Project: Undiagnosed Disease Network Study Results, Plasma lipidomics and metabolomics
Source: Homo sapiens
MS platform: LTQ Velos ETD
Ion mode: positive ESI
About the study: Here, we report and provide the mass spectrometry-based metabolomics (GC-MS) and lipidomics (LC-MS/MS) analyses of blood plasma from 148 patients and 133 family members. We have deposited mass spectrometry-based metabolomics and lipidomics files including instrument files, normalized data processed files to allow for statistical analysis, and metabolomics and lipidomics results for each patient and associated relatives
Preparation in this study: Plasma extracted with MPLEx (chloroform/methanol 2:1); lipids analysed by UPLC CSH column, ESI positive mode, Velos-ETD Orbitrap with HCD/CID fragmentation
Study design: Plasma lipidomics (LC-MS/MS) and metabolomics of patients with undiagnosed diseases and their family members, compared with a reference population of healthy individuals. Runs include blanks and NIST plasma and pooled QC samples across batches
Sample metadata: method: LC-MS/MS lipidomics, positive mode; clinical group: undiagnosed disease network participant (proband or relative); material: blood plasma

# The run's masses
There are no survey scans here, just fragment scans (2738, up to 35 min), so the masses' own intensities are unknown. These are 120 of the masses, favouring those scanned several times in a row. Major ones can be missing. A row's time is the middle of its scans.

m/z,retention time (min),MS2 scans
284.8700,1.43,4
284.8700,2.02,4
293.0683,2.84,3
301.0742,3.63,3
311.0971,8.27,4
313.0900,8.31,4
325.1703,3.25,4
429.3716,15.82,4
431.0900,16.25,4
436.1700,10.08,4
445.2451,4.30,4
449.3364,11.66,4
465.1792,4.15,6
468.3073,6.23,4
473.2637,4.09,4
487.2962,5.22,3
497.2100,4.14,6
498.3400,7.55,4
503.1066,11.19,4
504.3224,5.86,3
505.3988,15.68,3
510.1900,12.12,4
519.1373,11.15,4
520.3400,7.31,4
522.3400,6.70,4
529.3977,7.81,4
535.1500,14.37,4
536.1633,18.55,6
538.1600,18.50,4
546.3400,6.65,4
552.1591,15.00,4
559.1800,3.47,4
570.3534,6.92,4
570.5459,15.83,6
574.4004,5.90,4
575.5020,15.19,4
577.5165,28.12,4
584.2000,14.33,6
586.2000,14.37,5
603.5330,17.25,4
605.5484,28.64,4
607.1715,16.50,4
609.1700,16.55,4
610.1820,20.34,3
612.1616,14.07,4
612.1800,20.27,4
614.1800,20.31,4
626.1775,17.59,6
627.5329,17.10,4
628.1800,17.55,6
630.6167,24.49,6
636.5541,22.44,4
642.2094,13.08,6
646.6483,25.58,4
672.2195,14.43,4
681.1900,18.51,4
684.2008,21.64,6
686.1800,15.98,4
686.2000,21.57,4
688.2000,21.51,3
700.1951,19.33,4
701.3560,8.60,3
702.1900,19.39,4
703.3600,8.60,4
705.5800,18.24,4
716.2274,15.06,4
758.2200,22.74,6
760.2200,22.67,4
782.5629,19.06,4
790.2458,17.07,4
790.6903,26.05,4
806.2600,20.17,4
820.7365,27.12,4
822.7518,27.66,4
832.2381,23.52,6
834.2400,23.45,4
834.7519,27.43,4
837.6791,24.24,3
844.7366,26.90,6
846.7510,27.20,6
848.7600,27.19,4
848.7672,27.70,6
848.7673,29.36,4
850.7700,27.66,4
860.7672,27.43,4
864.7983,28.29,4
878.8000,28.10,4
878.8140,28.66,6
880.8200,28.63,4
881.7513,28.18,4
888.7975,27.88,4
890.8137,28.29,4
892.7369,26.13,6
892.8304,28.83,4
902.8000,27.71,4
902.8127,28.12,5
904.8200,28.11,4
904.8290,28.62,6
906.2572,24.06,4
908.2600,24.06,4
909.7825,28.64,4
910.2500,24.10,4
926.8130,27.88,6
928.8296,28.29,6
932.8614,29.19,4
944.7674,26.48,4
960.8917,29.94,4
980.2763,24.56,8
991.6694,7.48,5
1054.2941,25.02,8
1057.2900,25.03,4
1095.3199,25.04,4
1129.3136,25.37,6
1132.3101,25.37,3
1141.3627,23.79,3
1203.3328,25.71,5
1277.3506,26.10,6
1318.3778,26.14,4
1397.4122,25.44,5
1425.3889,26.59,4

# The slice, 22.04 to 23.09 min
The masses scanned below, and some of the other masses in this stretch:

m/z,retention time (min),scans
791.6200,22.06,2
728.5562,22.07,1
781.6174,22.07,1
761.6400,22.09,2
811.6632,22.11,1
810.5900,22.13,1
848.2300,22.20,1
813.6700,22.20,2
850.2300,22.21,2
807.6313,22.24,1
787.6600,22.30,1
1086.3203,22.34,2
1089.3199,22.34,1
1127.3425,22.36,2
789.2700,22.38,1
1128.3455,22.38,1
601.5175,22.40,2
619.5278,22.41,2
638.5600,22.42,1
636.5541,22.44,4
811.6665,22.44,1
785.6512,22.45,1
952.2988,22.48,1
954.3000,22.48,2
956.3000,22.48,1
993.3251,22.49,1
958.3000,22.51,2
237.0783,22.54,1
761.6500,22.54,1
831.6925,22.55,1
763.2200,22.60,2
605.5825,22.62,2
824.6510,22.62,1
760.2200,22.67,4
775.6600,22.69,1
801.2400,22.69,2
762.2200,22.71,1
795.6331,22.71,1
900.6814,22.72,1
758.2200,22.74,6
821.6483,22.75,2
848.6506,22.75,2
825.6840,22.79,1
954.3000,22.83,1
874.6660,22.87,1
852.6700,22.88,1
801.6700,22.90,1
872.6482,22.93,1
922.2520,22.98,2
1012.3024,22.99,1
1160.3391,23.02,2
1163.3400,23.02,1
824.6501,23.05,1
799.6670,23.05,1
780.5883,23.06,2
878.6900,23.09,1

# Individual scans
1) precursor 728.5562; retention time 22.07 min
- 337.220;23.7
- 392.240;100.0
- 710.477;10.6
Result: Best ion formula, uncertain: C41H79NO7P+. A better scan would help confirm this.

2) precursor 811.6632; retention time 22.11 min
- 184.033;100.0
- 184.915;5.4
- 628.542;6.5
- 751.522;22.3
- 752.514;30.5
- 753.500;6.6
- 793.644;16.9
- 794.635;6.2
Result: Best ion formula, uncertain: C47H92N2O6P+. A better scan would help confirm this.

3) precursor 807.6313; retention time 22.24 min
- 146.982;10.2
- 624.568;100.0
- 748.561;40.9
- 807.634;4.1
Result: Tentatively the lipid SM 40:2;O2 (C45H89N2O6P, [M+Na]+).
Annotated peaks: 146.982: C2H5NaO4P+; 748.561: C42H80NNaO6P+ (C3H9N lost); 807.634: C45H89N2NaO6P+ (precursor)

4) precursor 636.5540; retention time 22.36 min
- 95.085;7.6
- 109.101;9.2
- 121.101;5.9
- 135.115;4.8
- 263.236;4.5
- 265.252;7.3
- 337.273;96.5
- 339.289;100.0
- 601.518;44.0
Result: diacylglycerol; DG 18:1_18:2; C39H70O5; [M+NH4]+.
Annotated peaks: 95.085: C7H11+; 109.101: C8H13+; 121.101: C9H13+; 263.236: C18H31O+; 265.252: C18H33O+; 337.273: C21H37O3+; 339.289: C21H39O3+; 601.518: C39H69O4+ (H2O + NH3 lost)

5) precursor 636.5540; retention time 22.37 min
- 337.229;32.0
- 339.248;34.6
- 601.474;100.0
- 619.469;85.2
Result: Composition C39H74NO5+; not identified further. A better scan would help confirm this. Some main peaks are unassigned, so the spectrum may be mixed.

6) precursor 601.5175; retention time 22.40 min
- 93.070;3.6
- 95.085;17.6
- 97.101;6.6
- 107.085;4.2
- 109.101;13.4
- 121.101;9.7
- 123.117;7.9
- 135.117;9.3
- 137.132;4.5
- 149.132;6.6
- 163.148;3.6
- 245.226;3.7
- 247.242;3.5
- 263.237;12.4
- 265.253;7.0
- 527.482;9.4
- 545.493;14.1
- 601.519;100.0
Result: Best ion formula, uncertain: C39H69O4+.
Annotated peaks: 93.070: C7H9+; 95.085: C7H11+; 97.101: C7H13+; 107.085: C8H11+; 109.101: C8H13+; 121.101: C9H13+; 123.117: C9H15+; 135.117: C10H15+; 137.132: C10H17+; 149.132: C11H17+; 163.148: C12H19+; 245.226: C18H29+; 247.242: C18H31+; 263.237: C18H31O+; 265.253: C18H33O+; 527.482: C36H63O2+ (C3H6O2 lost); 545.493: C36H65O3+ (C3H4O lost); 601.519: C39H69O4+ (precursor)

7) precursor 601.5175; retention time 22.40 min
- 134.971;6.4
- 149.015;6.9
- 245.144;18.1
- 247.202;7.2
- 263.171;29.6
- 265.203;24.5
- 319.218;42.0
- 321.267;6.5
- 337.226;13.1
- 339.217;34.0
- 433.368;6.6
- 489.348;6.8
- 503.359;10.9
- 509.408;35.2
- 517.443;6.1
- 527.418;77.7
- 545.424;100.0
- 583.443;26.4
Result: Best ion formula, uncertain: C39H69O4+. A better scan would help confirm this. Some main peaks are unassigned, so the spectrum may be mixed.

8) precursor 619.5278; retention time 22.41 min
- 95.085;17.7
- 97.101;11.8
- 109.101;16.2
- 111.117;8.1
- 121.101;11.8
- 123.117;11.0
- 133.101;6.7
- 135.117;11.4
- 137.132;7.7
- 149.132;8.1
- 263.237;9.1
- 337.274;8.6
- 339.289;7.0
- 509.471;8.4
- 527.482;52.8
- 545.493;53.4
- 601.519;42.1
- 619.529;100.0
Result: Elutes with scan 4, and the two masses fit one molecule, C39H70O5, as [M+NH4]+ there and [M+H]+ here. So this ion is probably C39H71O5+.
Annotated peaks: 95.085: C7H11+; 97.101: C7H13+; 109.101: C8H13+; 111.117: C8H15+; 121.101: C9H13+; 123.117: C9H15+; 133.101: C10H13+; 135.117: C10H15+; 137.132: C10H17+; 149.132: C11H17+; 263.237: C18H31O+; 337.274: C21H37O3+; 339.289: C21H39O3+; 509.471: C36H61O+; 527.482: C36H63O2+ (C3H8O3 lost); 545.493: C36H65O3+ (C3H6O2 lost); 601.519: C39H69O4+ (H2O lost); 619.529: C39H71O5+ (precursor)

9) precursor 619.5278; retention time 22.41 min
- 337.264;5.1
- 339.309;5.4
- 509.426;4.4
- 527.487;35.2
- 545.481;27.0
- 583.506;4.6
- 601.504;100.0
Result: Comes out with scan 4, and together they fit one molecule, C39H70O5, as [M+NH4]+ there and [M+H]+ here. The ion is then C39H71O5+.

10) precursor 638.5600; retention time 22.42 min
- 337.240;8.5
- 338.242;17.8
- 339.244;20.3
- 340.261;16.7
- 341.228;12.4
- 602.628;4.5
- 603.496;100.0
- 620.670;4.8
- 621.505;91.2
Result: Best ion formula, uncertain: C39H74NO5+. What was isolated is the M+2 isotope of that ion.

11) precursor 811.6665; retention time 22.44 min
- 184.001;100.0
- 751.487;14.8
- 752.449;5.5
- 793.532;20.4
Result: Likely the lipid SM 42:3;O2 (C47H91N2O6P, [M+H]+). A better scan would help confirm this.
Annotated peaks: 184.001: C3H7NO6P+

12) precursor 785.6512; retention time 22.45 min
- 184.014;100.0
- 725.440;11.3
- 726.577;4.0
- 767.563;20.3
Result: Likely the lipid SM 40:2;O2 (C45H89N2O6P, [M+H]+). A better scan would help confirm this.
Annotated peaks: 726.577: C42H81NO6P+ (C3H9N lost)

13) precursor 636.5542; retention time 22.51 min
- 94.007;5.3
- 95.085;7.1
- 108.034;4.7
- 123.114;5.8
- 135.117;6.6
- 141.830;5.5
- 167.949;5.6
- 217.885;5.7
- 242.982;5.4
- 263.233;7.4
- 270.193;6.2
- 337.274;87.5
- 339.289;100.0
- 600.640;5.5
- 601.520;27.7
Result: The fragments point to diacylglycerol: DG 18:1_18:2, C39H70O5, [M+NH4]+.
Annotated peaks: 95.085: C7H11+; 135.117: C10H15+; 337.274: C21H37O3+; 339.289: C21H39O3+; 601.520: C39H69O4+ (H2O + NH3 lost)

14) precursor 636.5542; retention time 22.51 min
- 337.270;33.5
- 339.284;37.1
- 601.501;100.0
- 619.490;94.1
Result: Best ion formula, uncertain: C39H74NO5+. A better scan would help confirm this. Some main peaks are unassigned, so the spectrum may be mixed.

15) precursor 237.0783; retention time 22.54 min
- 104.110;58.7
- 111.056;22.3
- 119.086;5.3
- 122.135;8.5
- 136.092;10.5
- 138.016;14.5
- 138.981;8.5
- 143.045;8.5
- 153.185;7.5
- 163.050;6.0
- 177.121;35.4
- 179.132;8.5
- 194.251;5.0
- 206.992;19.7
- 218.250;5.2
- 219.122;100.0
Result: By mass alone: 119.086 C9H11+.

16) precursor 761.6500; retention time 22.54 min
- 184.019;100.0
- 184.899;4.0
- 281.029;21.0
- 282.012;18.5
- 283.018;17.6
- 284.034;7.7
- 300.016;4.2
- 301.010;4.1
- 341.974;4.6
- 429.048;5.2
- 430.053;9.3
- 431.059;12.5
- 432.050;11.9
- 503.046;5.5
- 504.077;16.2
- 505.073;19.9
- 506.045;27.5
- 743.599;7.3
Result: Best ion formula, uncertain: C43H90N2O6P+. A better scan would help confirm this.

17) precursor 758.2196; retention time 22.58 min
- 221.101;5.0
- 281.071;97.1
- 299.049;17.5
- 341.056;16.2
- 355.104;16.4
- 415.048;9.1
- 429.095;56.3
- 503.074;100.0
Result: Reads as siloxane background ion. A better scan would help confirm this.

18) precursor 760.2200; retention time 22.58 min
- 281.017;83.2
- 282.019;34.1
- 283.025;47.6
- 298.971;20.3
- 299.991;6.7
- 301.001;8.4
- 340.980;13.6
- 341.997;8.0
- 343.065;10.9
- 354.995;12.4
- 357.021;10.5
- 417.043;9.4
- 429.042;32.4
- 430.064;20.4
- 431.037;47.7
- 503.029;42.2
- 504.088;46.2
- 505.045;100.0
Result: Reads as siloxane background ion. A better scan would help confirm this.

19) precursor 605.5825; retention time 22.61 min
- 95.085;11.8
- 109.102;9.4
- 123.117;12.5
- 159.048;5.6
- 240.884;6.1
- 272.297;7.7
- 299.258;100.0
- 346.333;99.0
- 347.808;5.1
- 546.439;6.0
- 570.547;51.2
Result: Reads as inorganic or metal-containing ion. A better scan would help confirm this.

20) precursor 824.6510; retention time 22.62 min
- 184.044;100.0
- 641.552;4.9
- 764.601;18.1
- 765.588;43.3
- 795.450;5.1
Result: Best ion formula, uncertain: C48H91NO7P+.

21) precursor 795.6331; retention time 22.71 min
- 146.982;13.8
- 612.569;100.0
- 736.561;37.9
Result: Ion C44H89N2NaO6P+, likely [M+Na]+ of C44H89N2O6P; structure open. Class: Sphingolipids.
Annotated peaks: 146.982: C2H5NaO4P+; 736.561: C41H80NNaO6P+ (C3H9N lost)

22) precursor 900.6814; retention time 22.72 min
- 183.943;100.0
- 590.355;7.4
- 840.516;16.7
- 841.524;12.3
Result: Best ion formula, uncertain: C54H95NO7P+. A better scan would help confirm this. Some main peaks are unassigned, so the spectrum may be mixed.

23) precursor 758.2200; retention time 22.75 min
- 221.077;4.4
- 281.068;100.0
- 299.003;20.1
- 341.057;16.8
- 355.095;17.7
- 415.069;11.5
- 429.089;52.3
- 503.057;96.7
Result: Reads as siloxane background ion. A better scan would help confirm this.

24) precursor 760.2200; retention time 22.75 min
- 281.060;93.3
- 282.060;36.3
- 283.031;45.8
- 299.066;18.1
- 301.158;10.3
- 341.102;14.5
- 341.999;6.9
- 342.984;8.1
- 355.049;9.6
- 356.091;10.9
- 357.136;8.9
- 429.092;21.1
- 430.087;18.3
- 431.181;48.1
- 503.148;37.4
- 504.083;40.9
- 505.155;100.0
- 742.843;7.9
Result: Reads as siloxane background ion. A better scan would help confirm this.

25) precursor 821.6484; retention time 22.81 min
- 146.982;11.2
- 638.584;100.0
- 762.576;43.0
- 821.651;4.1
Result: Ion C46H91N2NaO6P+, likely [M+Na]+ of C46H91N2O6P; structure open. Class: Sphingolipids.
Annotated peaks: 146.982: C2H5NaO4P+; 762.576: C43H82NNaO6P+ (C3H9N lost); 821.651: C46H91N2NaO6P+ (precursor)

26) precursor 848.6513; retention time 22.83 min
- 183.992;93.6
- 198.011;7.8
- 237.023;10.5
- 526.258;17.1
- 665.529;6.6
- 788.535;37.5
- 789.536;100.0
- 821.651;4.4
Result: Composition C50H91NO7P+; not identified further. A better scan would help confirm this. Some main peaks are unassigned, so the spectrum may be mixed.

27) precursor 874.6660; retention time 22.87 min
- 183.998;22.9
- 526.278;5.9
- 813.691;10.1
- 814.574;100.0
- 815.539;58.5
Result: Best ion formula, uncertain: C52H93NO7P+. A better scan would help confirm this. Some main peaks are unassigned, so the spectrum may be mixed.

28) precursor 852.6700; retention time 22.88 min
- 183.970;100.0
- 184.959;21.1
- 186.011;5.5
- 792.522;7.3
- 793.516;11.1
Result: Best ion formula, uncertain: C50H93NO7P+. What was isolated is the M+2 isotope of that ion.

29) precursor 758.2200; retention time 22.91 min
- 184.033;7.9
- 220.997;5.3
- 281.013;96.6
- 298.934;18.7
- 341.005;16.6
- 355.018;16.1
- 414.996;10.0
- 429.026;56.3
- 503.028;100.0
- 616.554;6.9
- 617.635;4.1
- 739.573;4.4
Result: Reads as siloxane background ion. A better scan would help confirm this.

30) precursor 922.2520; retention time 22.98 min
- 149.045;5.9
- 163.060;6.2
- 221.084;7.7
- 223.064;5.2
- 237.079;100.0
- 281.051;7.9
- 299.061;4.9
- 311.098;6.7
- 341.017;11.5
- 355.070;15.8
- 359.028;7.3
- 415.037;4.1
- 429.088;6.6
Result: Reads as siloxane background ion.

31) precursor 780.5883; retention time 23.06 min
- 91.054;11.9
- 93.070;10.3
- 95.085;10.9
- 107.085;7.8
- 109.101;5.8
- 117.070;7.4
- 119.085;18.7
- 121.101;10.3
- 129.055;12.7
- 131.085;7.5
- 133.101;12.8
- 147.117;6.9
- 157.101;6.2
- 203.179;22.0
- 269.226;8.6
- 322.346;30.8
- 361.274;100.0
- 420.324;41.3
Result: Composition C45H83NO7P+; not identified further. Class: Glycerophospholipids.
Annotated peaks: 91.054: C7H7+; 93.070: C7H9+; 95.085: C7H11+; 107.085: C8H11+; 109.101: C8H13+; 117.070: C9H9+; 119.085: C9H11+; 121.101: C9H13+; 129.055: C6H9O3+; 131.085: C10H11+; 133.101: C10H13+; 147.117: C11H15+; 157.101: C12H13+; 203.179: C15H23+; 269.226: C20H29+; 322.346: C22H44N+; 361.274: C23H37O3+

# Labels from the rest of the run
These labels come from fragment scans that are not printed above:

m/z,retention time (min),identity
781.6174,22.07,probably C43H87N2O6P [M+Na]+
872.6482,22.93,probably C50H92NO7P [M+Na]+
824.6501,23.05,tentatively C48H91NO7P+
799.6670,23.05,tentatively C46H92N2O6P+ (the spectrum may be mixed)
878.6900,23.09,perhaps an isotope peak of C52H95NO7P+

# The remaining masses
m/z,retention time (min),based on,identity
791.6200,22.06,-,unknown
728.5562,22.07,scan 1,tentatively C41H79NO7P+
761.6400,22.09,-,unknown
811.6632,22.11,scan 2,tentatively C47H92N2O6P+
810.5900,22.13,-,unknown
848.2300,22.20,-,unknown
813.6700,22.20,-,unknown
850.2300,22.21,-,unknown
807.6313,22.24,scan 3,"tentatively SM 40:2;O2, C45H89N2O6P [M+Na]+"
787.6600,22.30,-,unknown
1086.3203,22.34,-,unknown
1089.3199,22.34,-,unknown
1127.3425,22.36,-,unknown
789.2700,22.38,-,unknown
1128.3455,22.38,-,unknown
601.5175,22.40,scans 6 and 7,tentatively C39H69O4+
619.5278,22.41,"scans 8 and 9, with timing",probably [M+H]+ of the molecule that gives 636.5541 (DG 18:1_18:2)
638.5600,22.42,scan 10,perhaps an isotope peak of C39H74NO5+
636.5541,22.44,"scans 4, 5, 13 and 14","DG 18:1_18:2, C39H70O5 [M+NH4]+"
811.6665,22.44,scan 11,"likely SM 42:3;O2, C47H91N2O6P [M+H]+"
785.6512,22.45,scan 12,"likely SM 40:2;O2, C45H89N2O6P [M+H]+"
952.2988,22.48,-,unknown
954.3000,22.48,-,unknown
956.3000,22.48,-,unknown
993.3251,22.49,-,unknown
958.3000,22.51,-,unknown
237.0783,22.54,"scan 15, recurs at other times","unknown (perhaps background, or a peak's tail)"
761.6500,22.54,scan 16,tentatively C43H90N2O6P+
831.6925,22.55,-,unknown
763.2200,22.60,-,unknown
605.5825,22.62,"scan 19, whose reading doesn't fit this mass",unknown
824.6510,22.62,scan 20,tentatively C48H91NO7P+
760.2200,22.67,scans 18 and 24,probably a siloxane background ion
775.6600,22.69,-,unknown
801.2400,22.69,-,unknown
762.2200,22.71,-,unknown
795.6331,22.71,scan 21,probably C44H89N2O6P [M+Na]+
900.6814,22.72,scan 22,tentatively C54H95NO7P+ (the spectrum may be mixed)
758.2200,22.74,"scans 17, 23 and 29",probably a siloxane background ion
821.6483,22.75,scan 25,probably C46H91N2O6P [M+Na]+
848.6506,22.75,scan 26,probably C50H91NO7P+ (the spectrum may be mixed)
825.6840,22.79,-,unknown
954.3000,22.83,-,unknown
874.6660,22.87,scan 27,tentatively C52H93NO7P+ (the spectrum may be mixed)
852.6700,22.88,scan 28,perhaps an isotope peak of C50H93NO7P+
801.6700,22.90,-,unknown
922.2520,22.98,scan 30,probably a siloxane background ion
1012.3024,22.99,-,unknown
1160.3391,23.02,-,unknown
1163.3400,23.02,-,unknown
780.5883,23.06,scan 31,C45H83NO7P+

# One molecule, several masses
- At 22.44 min, 2 masses probably come from one molecule, DG 18:1_18:2 (C39H70O5): 636.5541 [M+NH4]+ and 619.5278 [M+H]+.